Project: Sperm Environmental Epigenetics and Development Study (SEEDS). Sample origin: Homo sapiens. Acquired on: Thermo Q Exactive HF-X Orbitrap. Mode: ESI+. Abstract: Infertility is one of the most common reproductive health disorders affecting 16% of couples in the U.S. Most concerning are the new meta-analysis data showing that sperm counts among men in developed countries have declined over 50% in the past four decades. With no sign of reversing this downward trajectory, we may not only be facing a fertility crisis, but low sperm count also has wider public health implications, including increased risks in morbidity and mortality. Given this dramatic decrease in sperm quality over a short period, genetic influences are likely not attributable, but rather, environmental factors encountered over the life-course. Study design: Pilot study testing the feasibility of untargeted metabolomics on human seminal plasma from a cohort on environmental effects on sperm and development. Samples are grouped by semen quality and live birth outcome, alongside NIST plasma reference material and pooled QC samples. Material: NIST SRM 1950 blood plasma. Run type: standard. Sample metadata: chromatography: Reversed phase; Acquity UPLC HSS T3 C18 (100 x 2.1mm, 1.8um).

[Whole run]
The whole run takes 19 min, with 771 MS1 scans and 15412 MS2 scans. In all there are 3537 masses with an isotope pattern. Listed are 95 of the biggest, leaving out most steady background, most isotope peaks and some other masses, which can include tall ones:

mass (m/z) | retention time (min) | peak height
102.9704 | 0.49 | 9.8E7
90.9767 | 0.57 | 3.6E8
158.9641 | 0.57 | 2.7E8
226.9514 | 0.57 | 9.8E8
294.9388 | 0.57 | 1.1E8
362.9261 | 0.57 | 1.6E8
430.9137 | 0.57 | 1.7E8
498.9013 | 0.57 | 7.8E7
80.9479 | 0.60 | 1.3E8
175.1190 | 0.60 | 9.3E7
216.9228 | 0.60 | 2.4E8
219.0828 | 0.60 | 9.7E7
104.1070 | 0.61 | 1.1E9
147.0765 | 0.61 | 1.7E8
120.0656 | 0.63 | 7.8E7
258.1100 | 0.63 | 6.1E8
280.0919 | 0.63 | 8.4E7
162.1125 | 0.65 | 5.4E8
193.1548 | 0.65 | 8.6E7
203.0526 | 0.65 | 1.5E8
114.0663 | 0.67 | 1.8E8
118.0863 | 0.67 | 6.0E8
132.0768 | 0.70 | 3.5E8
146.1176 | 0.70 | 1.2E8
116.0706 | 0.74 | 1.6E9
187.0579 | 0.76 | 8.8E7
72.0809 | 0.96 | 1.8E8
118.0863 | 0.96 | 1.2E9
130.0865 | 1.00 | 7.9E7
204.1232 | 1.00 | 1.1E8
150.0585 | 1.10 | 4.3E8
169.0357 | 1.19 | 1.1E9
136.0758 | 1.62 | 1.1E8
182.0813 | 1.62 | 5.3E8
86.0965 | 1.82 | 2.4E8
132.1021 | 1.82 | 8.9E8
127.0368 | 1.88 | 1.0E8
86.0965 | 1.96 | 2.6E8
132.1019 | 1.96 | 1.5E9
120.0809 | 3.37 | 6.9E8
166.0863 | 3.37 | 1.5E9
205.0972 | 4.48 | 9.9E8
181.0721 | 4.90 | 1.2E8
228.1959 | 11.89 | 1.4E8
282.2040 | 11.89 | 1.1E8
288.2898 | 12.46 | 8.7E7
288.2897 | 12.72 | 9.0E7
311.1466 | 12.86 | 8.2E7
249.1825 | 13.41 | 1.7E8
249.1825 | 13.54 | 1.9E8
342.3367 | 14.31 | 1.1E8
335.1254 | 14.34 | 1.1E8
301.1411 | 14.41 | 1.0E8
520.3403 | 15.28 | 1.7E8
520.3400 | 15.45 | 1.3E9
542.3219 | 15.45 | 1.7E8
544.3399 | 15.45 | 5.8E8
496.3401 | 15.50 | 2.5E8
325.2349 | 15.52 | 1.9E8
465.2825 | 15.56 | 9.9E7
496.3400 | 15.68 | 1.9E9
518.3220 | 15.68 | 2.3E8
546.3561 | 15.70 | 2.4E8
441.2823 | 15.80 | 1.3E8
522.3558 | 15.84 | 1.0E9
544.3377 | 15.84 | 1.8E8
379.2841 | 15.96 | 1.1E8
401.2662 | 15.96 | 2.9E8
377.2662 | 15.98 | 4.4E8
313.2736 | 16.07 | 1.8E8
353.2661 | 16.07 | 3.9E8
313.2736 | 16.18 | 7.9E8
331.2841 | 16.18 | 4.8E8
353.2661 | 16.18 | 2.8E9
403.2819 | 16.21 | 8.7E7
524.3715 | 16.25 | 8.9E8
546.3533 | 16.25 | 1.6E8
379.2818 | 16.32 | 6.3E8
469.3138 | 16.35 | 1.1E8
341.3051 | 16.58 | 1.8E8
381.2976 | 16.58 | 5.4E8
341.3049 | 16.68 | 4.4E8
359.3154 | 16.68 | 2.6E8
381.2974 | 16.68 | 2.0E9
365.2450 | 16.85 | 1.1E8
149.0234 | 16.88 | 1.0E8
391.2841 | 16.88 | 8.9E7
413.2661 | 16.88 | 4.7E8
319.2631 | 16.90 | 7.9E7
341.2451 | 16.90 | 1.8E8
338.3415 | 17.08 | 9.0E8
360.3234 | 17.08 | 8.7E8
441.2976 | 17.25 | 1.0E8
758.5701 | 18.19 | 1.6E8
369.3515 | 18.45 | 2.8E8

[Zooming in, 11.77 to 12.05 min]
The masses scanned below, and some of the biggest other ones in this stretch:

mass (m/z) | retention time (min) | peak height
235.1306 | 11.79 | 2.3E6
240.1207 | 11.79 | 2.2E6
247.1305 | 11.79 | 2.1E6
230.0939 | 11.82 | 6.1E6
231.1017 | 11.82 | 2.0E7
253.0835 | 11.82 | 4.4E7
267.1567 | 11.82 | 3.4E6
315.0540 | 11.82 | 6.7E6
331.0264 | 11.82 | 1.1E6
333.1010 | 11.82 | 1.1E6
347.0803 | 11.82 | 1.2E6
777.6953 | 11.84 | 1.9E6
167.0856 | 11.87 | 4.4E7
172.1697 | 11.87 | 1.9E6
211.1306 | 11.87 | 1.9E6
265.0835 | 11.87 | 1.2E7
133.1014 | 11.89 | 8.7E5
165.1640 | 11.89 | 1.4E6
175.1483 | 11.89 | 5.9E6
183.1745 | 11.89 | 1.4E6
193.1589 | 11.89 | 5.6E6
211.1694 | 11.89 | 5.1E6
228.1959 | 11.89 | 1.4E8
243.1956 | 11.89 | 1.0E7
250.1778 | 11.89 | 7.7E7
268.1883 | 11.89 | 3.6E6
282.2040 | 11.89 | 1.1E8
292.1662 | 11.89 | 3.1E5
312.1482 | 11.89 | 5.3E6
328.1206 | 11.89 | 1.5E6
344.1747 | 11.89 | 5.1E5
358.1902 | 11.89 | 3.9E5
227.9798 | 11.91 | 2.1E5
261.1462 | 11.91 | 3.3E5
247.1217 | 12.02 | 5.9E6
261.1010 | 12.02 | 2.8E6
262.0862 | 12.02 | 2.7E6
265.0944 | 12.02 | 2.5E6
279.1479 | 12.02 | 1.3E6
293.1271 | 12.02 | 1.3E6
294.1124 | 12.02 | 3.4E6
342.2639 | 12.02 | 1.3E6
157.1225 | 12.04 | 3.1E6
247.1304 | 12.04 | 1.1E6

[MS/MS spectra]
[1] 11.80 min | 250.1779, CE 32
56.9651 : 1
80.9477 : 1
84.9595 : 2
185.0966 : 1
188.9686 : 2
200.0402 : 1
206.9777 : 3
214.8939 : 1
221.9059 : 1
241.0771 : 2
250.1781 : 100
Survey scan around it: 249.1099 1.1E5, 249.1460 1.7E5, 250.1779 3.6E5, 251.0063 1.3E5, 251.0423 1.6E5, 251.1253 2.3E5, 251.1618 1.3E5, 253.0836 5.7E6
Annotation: Ion formula C13H25NNaO2+; adduct and structure open. This ion alone may not settle the call.

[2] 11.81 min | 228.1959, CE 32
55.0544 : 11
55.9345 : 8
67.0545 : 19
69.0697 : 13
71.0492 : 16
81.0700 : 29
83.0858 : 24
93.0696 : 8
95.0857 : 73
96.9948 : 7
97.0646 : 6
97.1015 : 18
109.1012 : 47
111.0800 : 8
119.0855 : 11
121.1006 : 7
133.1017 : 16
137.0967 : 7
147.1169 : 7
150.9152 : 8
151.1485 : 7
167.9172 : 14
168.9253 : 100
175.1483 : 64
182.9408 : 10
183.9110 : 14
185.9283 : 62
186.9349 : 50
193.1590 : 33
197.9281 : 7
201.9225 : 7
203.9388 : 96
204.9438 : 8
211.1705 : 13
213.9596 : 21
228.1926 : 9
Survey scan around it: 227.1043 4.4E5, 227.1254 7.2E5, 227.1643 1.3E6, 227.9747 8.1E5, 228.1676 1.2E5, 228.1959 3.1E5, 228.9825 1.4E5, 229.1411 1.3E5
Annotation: Ion formula C13H26NO2+; adduct and structure open. Confidence 0.99. The spectrum may be mixed.
Peaks: 55.0544 = C4H7+; 67.0545 = C5H7+; 69.0697 = C5H9+; 71.0492 = C4H7O+; 81.0700 = C6H9+; 83.0858 = C6H11+; 93.0696 = C7H9+; 95.0857 = C7H11+; 97.0646 = C6H9O+; 97.1015 = C7H13+; 109.1012 = C8H13+; 111.0800 = C7H11O+; 119.0855 = C9H11+; 121.1006 = C9H13+; 133.1017 = C10H13+; 147.1169 = C11H15+; 151.1485 = C11H19+ (loss of C2H7NO2); 175.1483 = C13H19+ (loss of 2 H2O + NH3); 193.1590 = C13H21O+ (loss of H2O + NH3); 211.1705 = C13H23O2+ (loss of NH3)

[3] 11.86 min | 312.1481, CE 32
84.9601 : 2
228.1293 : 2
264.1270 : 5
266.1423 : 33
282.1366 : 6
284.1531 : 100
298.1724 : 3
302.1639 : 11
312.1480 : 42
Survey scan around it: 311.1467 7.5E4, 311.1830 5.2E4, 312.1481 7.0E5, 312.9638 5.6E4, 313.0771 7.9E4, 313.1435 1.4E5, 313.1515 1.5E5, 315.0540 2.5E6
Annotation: Reads as calcium adduct ion (CaC14H26NO4+). Confidence 0.62.

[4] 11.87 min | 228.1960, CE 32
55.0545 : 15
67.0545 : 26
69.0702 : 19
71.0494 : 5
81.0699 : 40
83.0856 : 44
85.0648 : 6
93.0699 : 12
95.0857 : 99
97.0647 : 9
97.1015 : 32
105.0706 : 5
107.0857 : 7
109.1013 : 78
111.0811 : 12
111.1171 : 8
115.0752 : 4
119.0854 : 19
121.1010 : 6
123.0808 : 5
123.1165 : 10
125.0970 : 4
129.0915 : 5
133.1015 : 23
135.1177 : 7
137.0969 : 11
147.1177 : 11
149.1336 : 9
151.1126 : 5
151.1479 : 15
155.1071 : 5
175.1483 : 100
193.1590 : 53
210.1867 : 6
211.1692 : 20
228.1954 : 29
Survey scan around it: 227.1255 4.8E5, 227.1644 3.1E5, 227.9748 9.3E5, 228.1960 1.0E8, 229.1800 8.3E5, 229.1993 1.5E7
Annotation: Ion formula C13H26NO2+; adduct and structure open. Confidence 1.00. Class: Fatty Acyls.
Peaks: 55.0545 = C4H7+; 67.0545 = C5H7+; 69.0702 = C5H9+; 71.0494 = C4H7O+; 81.0699 = C6H9+; 83.0856 = C6H11+; 85.0648 = C5H9O+; 93.0699 = C7H9+; 95.0857 = C7H11+; 97.0647 = C6H9O+; 97.1015 = C7H13+; 105.0706 = C8H9+; 107.0857 = C8H11+; 109.1013 = C8H13+; 111.0811 = C7H11O+; 111.1171 = C8H15+; 115.0752 = C6H11O2+; 119.0854 = C9H11+; 121.1010 = C9H13+; 123.0808 = C8H11O+; 123.1165 = C9H15+; 125.0970 = C8H13O+; 129.0915 = C7H13O2+ (loss of C6H13N); 133.1015 = C10H13+; 135.1177 = C10H15+; 147.1177 = C11H15+; 149.1336 = C11H17+; 151.1126 = C10H15O+; 151.1479 = C11H19+ (loss of C2H7NO2); 155.1071 = C9H15O2+ (loss of C4H11N); 175.1483 = C13H19+ (loss of 2 H2O + NH3); 193.1590 = C13H21O+ (loss of H2O + NH3); 211.1692 = C13H23O2+ (loss of NH3); 228.1954 = precursor

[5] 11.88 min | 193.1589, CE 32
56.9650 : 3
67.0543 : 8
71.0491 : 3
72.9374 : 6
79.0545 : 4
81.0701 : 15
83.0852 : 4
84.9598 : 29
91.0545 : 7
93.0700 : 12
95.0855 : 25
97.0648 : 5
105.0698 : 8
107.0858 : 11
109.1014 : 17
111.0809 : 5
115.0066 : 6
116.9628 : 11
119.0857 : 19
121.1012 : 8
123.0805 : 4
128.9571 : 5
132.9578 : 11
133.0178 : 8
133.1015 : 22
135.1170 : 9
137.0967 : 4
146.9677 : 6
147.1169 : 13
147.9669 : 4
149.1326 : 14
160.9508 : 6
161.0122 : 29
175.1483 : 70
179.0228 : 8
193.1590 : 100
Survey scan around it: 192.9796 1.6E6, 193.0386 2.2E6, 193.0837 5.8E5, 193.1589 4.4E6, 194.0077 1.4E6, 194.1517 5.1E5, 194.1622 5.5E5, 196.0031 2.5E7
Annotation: Appears at about the same time as scan 2, and the two masses fit one molecule, C13H22O2, as [M+NH4]+ there and [M+H-H2O]+ here. So this ion is probably C13H21O+.
Peaks: 67.0543 = C5H7+; 71.0491 = C4H7O+; 79.0545 = C6H7+; 81.0701 = C6H9+; 83.0852 = C6H11+; 91.0545 = C7H7+; 93.0700 = C7H9+; 95.0855 = C7H11+ (loss of C6H10O); 97.0648 = C6H9O+ (loss of C7H12); 105.0698 = C8H9+ (loss of C5H12O); 107.0858 = C8H11+ (loss of C5H10O); 109.1014 = C8H13+ (loss of C5H8O); 111.0809 = C7H11O+ (loss of C6H10); 119.0857 = C9H11+ (loss of C4H10O); 121.1012 = C9H13+ (loss of C4H8O); 123.0805 = C8H11O+ (loss of C5H10); 133.1015 = C10H13+ (loss of C3H8O); 135.1170 = C10H15+ (loss of C3H6O); 137.0967 = C9H13O+ (loss of C4H8); 147.1169 = C11H15+ (loss of C2H6O); 149.1326 = C11H17+ (loss of C2H4O); 175.1483 = C13H19+ (loss of H2O); 193.1590 = precursor

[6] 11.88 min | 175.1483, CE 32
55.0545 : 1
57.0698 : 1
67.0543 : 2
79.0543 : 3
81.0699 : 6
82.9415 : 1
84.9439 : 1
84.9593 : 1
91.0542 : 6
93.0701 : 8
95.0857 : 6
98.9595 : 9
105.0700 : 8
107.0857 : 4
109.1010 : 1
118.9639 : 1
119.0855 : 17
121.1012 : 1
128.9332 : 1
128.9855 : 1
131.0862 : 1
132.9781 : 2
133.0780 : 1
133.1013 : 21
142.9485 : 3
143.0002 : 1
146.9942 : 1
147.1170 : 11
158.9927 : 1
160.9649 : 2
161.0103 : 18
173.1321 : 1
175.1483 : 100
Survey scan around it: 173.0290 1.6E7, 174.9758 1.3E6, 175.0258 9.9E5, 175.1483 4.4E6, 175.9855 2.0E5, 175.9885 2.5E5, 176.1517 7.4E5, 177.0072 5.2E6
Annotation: Elutes with scan 2, and together they fit one molecule, C13H22O2, as [M+NH4]+ there and [M+H-2H2O]+ here. The ion is then C13H19+.
Ranked candidates for C13H20O [M+H-H2O]+: 2,5,5-trimethyl-1,3,6,7-tetrahydronaphthalen-2-ol, CC1(O)CC=C2C(=CCCC2(C)C)C1 (0.12); CC1=CC2=CC(O)CC(C)(C)C2CC1 (in silico) (0.03); something else (0.85)
Peaks: 67.0543 = C5H7+; 79.0543 = C6H7+ (loss of C7H12); 81.0699 = C6H9+ (loss of C7H10); 91.0542 = C7H7+ (loss of C6H12); 93.0701 = C7H9+ (loss of C6H10); 95.0857 = C7H11+ (loss of C6H8); 105.0700 = C8H9+ (loss of C5H10); 107.0857 = C8H11+ (loss of C5H8); 109.1010 = C8H13+ (loss of C5H6); 119.0855 = C9H11+ (loss of C4H8); 121.1012 = C9H13+ (loss of C4H6); 133.1013 = C10H13+ (loss of C3H6); 147.1170 = C11H15+ (loss of C2H4); 175.1483 = precursor

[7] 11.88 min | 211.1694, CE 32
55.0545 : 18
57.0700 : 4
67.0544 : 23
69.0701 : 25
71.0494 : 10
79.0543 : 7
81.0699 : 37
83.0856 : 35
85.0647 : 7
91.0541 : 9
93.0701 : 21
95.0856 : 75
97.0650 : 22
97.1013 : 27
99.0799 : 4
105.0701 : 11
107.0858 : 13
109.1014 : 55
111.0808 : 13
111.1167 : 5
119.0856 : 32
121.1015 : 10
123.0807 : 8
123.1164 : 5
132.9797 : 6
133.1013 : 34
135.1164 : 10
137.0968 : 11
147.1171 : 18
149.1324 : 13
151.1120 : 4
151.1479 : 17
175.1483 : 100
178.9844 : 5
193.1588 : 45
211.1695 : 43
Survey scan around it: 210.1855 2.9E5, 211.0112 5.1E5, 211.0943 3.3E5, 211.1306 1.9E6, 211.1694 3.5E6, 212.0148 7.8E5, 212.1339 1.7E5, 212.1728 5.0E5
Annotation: Comes out with scan 2, and together they fit one molecule, C13H22O2, as [M+NH4]+ there and [M+H]+ here. The ion is then C13H23O2+.
Peaks: 55.0545 = C4H7+; 57.0700 = C4H9+; 67.0544 = C5H7+; 69.0701 = C5H9+; 71.0494 = C4H7O+; 79.0543 = C6H7+; 81.0699 = C6H9+; 83.0856 = C6H11+; 85.0647 = C5H9O+; 91.0541 = C7H7+; 93.0701 = C7H9+; 95.0856 = C7H11+; 97.0650 = C6H9O+; 97.1013 = C7H13+; 99.0799 = C6H11O+; 105.0701 = C8H9+; 107.0858 = C8H11+; 109.1014 = C8H13+; 111.0808 = C7H11O+; 111.1167 = C8H15+; 121.1015 = C9H13+ (loss of C4H10O2); 123.0807 = C8H11O+ (loss of C5H12O); 123.1164 = C9H15+ (loss of C4H8O2); 133.1013 = C10H13+; 135.1164 = C10H15+ (loss of C3H8O2); 137.0968 = C9H13O+ (loss of C4H10O); 147.1171 = C11H15+; 149.1324 = C11H17+ (loss of C2H6O2); 151.1120 = C10H15O+ (loss of C3H8O); 151.1479 = C11H19+ (loss of C2H4O2); 175.1483 = C13H19+ (loss of 2 H2O); 193.1588 = C13H21O+ (loss of H2O); 211.1695 = precursor

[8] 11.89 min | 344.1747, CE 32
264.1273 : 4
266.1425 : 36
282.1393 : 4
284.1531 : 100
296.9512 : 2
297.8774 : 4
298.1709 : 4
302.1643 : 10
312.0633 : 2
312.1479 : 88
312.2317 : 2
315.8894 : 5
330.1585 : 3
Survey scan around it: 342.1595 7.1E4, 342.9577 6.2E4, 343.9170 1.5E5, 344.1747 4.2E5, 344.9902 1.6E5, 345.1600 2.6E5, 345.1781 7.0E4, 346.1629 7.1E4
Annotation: Losses from the precursor: CH4O to 312.1479, C2H2O to 302.1643, C2H4O2 to 284.1531.

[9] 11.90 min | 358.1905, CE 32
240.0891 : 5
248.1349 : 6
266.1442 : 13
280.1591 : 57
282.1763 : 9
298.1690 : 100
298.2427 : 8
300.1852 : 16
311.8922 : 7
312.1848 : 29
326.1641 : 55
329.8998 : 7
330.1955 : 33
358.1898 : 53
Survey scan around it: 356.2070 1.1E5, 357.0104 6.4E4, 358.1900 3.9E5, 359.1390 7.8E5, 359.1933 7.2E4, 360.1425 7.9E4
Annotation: Losses from the precursor: CO to 330.1955, CH4O to 326.1641, CH2O2 to 312.1848, C2H4O2 to 298.1690.

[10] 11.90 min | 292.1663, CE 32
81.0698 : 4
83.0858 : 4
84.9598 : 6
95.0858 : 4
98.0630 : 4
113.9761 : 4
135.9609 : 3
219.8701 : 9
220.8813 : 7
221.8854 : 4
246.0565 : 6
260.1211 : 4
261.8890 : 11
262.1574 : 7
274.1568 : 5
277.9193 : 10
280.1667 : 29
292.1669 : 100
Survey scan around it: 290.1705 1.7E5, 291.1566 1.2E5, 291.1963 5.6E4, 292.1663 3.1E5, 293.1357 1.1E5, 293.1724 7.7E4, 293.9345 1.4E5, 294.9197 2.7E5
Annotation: Losses from the precursor: H2O to 274.1568. Low-mass fragments fit 95.0858 C7H11+, 83.0858 C6H11+, 81.0698 C6H9+.

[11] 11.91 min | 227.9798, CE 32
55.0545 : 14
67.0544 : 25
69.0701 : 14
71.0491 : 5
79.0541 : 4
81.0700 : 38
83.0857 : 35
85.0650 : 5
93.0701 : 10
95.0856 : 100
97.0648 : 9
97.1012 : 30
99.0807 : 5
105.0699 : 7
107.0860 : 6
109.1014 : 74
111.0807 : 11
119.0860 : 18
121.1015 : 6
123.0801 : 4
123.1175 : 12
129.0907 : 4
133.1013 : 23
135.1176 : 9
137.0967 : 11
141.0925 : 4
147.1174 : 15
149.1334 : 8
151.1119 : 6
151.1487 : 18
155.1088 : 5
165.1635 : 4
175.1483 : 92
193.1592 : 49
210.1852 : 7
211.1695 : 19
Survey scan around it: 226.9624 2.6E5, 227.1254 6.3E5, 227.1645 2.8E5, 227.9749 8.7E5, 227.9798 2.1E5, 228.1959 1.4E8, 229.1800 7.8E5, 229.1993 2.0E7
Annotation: No annotation. The spectrum may be mixed.

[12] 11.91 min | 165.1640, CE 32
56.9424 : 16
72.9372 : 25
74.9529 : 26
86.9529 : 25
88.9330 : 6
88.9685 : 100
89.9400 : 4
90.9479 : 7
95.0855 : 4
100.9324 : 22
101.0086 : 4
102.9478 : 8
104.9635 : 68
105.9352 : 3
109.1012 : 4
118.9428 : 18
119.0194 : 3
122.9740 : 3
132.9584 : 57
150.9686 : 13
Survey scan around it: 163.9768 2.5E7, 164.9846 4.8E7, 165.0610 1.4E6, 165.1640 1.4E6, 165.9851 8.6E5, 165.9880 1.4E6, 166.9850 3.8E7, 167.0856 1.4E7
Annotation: Ion formula C12H21+; adduct and structure open. This ion alone may not settle the call. Some main peaks are unassigned, so the spectrum may be mixed. The spectrum may be mixed.

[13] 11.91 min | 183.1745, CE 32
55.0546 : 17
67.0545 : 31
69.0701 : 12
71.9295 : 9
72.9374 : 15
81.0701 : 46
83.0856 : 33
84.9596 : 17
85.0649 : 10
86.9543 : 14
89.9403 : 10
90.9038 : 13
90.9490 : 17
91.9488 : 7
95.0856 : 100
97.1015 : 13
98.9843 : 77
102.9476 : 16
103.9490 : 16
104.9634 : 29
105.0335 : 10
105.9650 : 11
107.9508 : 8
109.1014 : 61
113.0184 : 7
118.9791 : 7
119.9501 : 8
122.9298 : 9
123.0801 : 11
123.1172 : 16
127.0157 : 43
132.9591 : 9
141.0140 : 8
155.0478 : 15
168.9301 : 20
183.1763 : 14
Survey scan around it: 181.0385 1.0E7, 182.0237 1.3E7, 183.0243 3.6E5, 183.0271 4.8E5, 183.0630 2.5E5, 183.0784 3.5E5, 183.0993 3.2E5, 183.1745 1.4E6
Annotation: C12H23O+; most likely C12H22O as [M+H]+. No structure assigned. Confidence 0.94.
Peaks: 55.0546 = C4H7+; 67.0545 = C5H7+; 69.0701 = C5H9+; 81.0701 = C6H9+; 83.0856 = C6H11+; 85.0649 = C5H9O+ (loss of C7H14); 95.0856 = C7H11+ (loss of C5H12O); 97.1015 = C7H13+ (loss of C5H10O); 109.1014 = C8H13+ (loss of C4H10O); 123.1172 = C9H15+ (loss of C3H8O); 183.1763 = precursor

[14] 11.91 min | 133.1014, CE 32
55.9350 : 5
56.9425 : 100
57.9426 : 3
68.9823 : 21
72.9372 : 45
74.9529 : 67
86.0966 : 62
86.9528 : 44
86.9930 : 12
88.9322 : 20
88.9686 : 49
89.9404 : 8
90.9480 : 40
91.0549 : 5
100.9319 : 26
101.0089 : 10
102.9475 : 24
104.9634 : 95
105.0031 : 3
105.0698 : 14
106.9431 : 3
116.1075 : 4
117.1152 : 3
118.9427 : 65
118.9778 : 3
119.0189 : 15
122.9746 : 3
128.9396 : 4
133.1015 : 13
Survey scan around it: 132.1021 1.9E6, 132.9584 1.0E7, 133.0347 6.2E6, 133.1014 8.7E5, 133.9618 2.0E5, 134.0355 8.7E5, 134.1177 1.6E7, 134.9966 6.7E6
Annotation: Low-mass fragments fit 105.0698 C8H9+, 91.0549 C7H7+. The spectrum may be mixed.

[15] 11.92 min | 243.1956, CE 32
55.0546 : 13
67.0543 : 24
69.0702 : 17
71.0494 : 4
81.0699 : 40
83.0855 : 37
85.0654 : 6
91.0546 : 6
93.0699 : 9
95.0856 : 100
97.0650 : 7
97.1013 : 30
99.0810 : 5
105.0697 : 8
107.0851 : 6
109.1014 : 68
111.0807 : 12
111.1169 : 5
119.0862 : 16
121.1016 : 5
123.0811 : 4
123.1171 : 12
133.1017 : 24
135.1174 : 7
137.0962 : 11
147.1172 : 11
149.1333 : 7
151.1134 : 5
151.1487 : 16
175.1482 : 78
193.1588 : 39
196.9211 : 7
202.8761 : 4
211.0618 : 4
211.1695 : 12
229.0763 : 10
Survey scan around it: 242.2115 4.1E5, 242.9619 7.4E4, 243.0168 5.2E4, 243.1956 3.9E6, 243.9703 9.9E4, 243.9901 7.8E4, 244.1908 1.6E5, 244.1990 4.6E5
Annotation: Ion formula C14H27O3+; adduct and structure open. Confidence 0.99.
Peaks: 55.0546 = C4H7+; 67.0543 = C5H7+; 69.0702 = C5H9+; 81.0699 = C6H9+; 83.0855 = C6H11+; 85.0654 = C5H9O+; 91.0546 = C7H7+; 93.0699 = C7H9+; 95.0856 = C7H11+; 97.0650 = C6H9O+; 97.1013 = C7H13+; 99.0810 = C6H11O+; 105.0697 = C8H9+; 107.0851 = C8H11+; 109.1014 = C8H13+; 111.0807 = C7H11O+; 111.1169 = C8H15+; 119.0862 = C9H11+; 121.1016 = C9H13+; 123.0811 = C8H11O+; 123.1171 = C9H15+; 133.1017 = C10H13+; 147.1172 = C11H15+; 149.1333 = C11H17+; 151.1487 = C11H19+ (loss of C3H8O3); 175.1482 = C13H19+; 193.1588 = C13H21O+; 211.1695 = C13H23O2+ (loss of CH4O)

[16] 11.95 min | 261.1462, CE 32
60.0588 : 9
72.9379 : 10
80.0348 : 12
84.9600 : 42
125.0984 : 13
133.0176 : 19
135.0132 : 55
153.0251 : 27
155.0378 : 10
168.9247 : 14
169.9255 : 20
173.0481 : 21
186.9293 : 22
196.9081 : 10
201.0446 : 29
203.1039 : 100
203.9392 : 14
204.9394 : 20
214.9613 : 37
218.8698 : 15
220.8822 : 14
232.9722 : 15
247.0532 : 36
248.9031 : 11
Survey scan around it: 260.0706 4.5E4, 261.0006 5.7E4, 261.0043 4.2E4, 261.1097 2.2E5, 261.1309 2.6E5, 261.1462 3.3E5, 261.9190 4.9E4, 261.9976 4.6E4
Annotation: Tentative composition C14H22NaO3+. This ion alone may not settle the call. The spectrum may be mixed.

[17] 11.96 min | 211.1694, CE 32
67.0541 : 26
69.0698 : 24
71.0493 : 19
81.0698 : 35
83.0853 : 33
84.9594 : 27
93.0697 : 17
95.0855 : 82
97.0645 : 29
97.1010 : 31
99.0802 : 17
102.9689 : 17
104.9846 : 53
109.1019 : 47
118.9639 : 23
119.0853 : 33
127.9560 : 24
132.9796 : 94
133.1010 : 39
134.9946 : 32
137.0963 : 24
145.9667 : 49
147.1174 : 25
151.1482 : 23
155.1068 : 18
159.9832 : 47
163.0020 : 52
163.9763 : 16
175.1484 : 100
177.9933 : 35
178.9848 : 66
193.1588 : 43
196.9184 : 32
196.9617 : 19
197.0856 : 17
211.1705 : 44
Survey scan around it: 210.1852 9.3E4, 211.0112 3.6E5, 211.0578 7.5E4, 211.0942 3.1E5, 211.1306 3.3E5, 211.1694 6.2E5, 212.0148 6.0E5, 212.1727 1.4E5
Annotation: Elutes with scan 2, and together they fit one molecule, C13H22O2, as [M+NH4]+ there and [M+H]+ here. That would make the ion C13H23O2+.
Peaks: 67.0541 = C5H7+; 69.0698 = C5H9+; 71.0493 = C4H7O+; 81.0698 = C6H9+; 83.0853 = C6H11+; 93.0697 = C7H9+; 95.0855 = C7H11+; 97.0645 = C6H9O+; 97.1010 = C7H13+; 99.0802 = C6H11O+; 109.1019 = C8H13+; 133.1010 = C10H13+; 137.0963 = C9H13O+ (loss of C4H10O); 147.1174 = C11H15+; 151.1482 = C11H19+ (loss of C2H4O2); 155.1068 = C9H15O2+ (loss of C4H8); 175.1484 = C13H19+ (loss of 2 H2O); 193.1588 = C13H21O+ (loss of H2O); 211.1705 = precursor

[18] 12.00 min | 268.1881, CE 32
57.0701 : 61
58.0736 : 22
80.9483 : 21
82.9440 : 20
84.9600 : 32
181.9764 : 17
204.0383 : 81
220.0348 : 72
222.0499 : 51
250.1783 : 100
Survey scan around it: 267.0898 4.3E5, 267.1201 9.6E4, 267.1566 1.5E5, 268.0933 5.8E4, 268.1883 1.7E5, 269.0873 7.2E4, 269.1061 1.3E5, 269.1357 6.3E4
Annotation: Losses from the precursor: H2O to 250.1783. Low-mass fragments fit 57.0701 C4H9+.

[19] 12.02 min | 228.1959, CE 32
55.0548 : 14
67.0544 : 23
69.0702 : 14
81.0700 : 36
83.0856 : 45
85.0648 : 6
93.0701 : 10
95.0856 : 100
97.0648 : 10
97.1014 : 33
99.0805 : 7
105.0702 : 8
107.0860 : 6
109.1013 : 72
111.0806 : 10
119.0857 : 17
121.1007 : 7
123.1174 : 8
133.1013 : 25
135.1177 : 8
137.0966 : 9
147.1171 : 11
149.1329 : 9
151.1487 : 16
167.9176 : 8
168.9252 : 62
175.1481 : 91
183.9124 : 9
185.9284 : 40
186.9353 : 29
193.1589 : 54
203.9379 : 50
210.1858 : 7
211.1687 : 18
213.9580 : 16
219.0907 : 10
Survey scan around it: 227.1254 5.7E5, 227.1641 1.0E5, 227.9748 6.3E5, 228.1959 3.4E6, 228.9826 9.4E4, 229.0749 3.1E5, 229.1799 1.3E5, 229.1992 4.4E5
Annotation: Ion formula C13H26NO2+; adduct and structure open. Confidence 0.99.
Peaks: 55.0548 = C4H7+; 67.0544 = C5H7+; 69.0702 = C5H9+; 81.0700 = C6H9+; 83.0856 = C6H11+; 85.0648 = C5H9O+; 93.0701 = C7H9+; 95.0856 = C7H11+; 97.0648 = C6H9O+; 97.1014 = C7H13+; 99.0805 = C6H11O+; 105.0702 = C8H9+; 107.0860 = C8H11+; 109.1013 = C8H13+; 111.0806 = C7H11O+; 119.0857 = C9H11+; 121.1007 = C9H13+; 123.1174 = C9H15+; 133.1013 = C10H13+; 135.1177 = C10H15+; 147.1171 = C11H15+; 149.1329 = C11H17+; 151.1487 = C11H19+ (loss of C2H7NO2); 175.1481 = C13H19+ (loss of 2 H2O + NH3); 193.1589 = C13H21O+ (loss of H2O + NH3); 210.1858 = C13H24NO+ (loss of H2O); 211.1687 = C13H23O2+ (loss of NH3)

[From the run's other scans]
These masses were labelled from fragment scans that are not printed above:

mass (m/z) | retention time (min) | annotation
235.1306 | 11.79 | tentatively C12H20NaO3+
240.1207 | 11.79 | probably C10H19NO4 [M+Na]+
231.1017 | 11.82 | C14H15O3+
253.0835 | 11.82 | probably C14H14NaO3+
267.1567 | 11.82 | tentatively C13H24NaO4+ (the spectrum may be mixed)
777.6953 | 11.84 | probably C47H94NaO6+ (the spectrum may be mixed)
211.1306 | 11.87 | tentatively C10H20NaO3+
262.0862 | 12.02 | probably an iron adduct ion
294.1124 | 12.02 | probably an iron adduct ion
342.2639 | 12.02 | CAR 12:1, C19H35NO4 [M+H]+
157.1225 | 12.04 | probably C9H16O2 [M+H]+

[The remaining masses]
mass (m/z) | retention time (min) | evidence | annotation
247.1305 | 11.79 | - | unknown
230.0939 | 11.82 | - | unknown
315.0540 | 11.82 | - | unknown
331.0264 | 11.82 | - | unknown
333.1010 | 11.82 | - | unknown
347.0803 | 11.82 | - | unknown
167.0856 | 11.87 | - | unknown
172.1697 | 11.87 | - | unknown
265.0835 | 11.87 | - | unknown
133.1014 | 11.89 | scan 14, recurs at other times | unknown (perhaps background, or a peak's tail)
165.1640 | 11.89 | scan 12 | probably C12H21+ (the spectrum may be mixed)
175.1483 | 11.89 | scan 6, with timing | probably [M+H-2H2O]+ of the molecule that gives 228.1959 (C13H22O2)
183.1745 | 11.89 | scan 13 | probably C12H22O [M+H]+
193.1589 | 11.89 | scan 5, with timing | probably [M+H-H2O]+ of the molecule that gives 228.1959 (C13H22O2)
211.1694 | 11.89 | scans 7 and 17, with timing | probably [M+H]+ of the molecule that gives 228.1959 (C13H22O2)
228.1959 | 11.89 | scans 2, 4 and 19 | C13H26NO2+ (the spectrum may be mixed), which with 211.1694, 193.1589 and 175.1483 fits [M+NH4]+ of C13H22O2
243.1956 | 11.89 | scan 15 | C14H27O3+
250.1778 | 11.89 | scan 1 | probably C13H25NNaO2+
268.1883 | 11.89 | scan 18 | unknown
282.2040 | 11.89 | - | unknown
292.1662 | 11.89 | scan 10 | unknown
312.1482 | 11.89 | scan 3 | probably a calcium adduct ion
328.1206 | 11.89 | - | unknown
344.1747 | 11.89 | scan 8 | unknown
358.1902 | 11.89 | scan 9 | unknown
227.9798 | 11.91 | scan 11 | unknown
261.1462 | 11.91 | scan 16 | tentatively C14H22NaO3+ (the spectrum may be mixed)
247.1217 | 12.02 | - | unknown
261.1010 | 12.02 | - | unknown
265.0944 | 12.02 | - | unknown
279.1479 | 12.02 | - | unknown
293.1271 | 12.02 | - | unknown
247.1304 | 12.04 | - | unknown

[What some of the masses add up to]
- At 11.89 min, 4 masses probably come from one molecule, C13H22O2: 228.1959 [M+NH4]+, 211.1694 [M+H]+, 193.1589 [M+H-H2O]+ and 175.1483 [M+H-2H2O]+.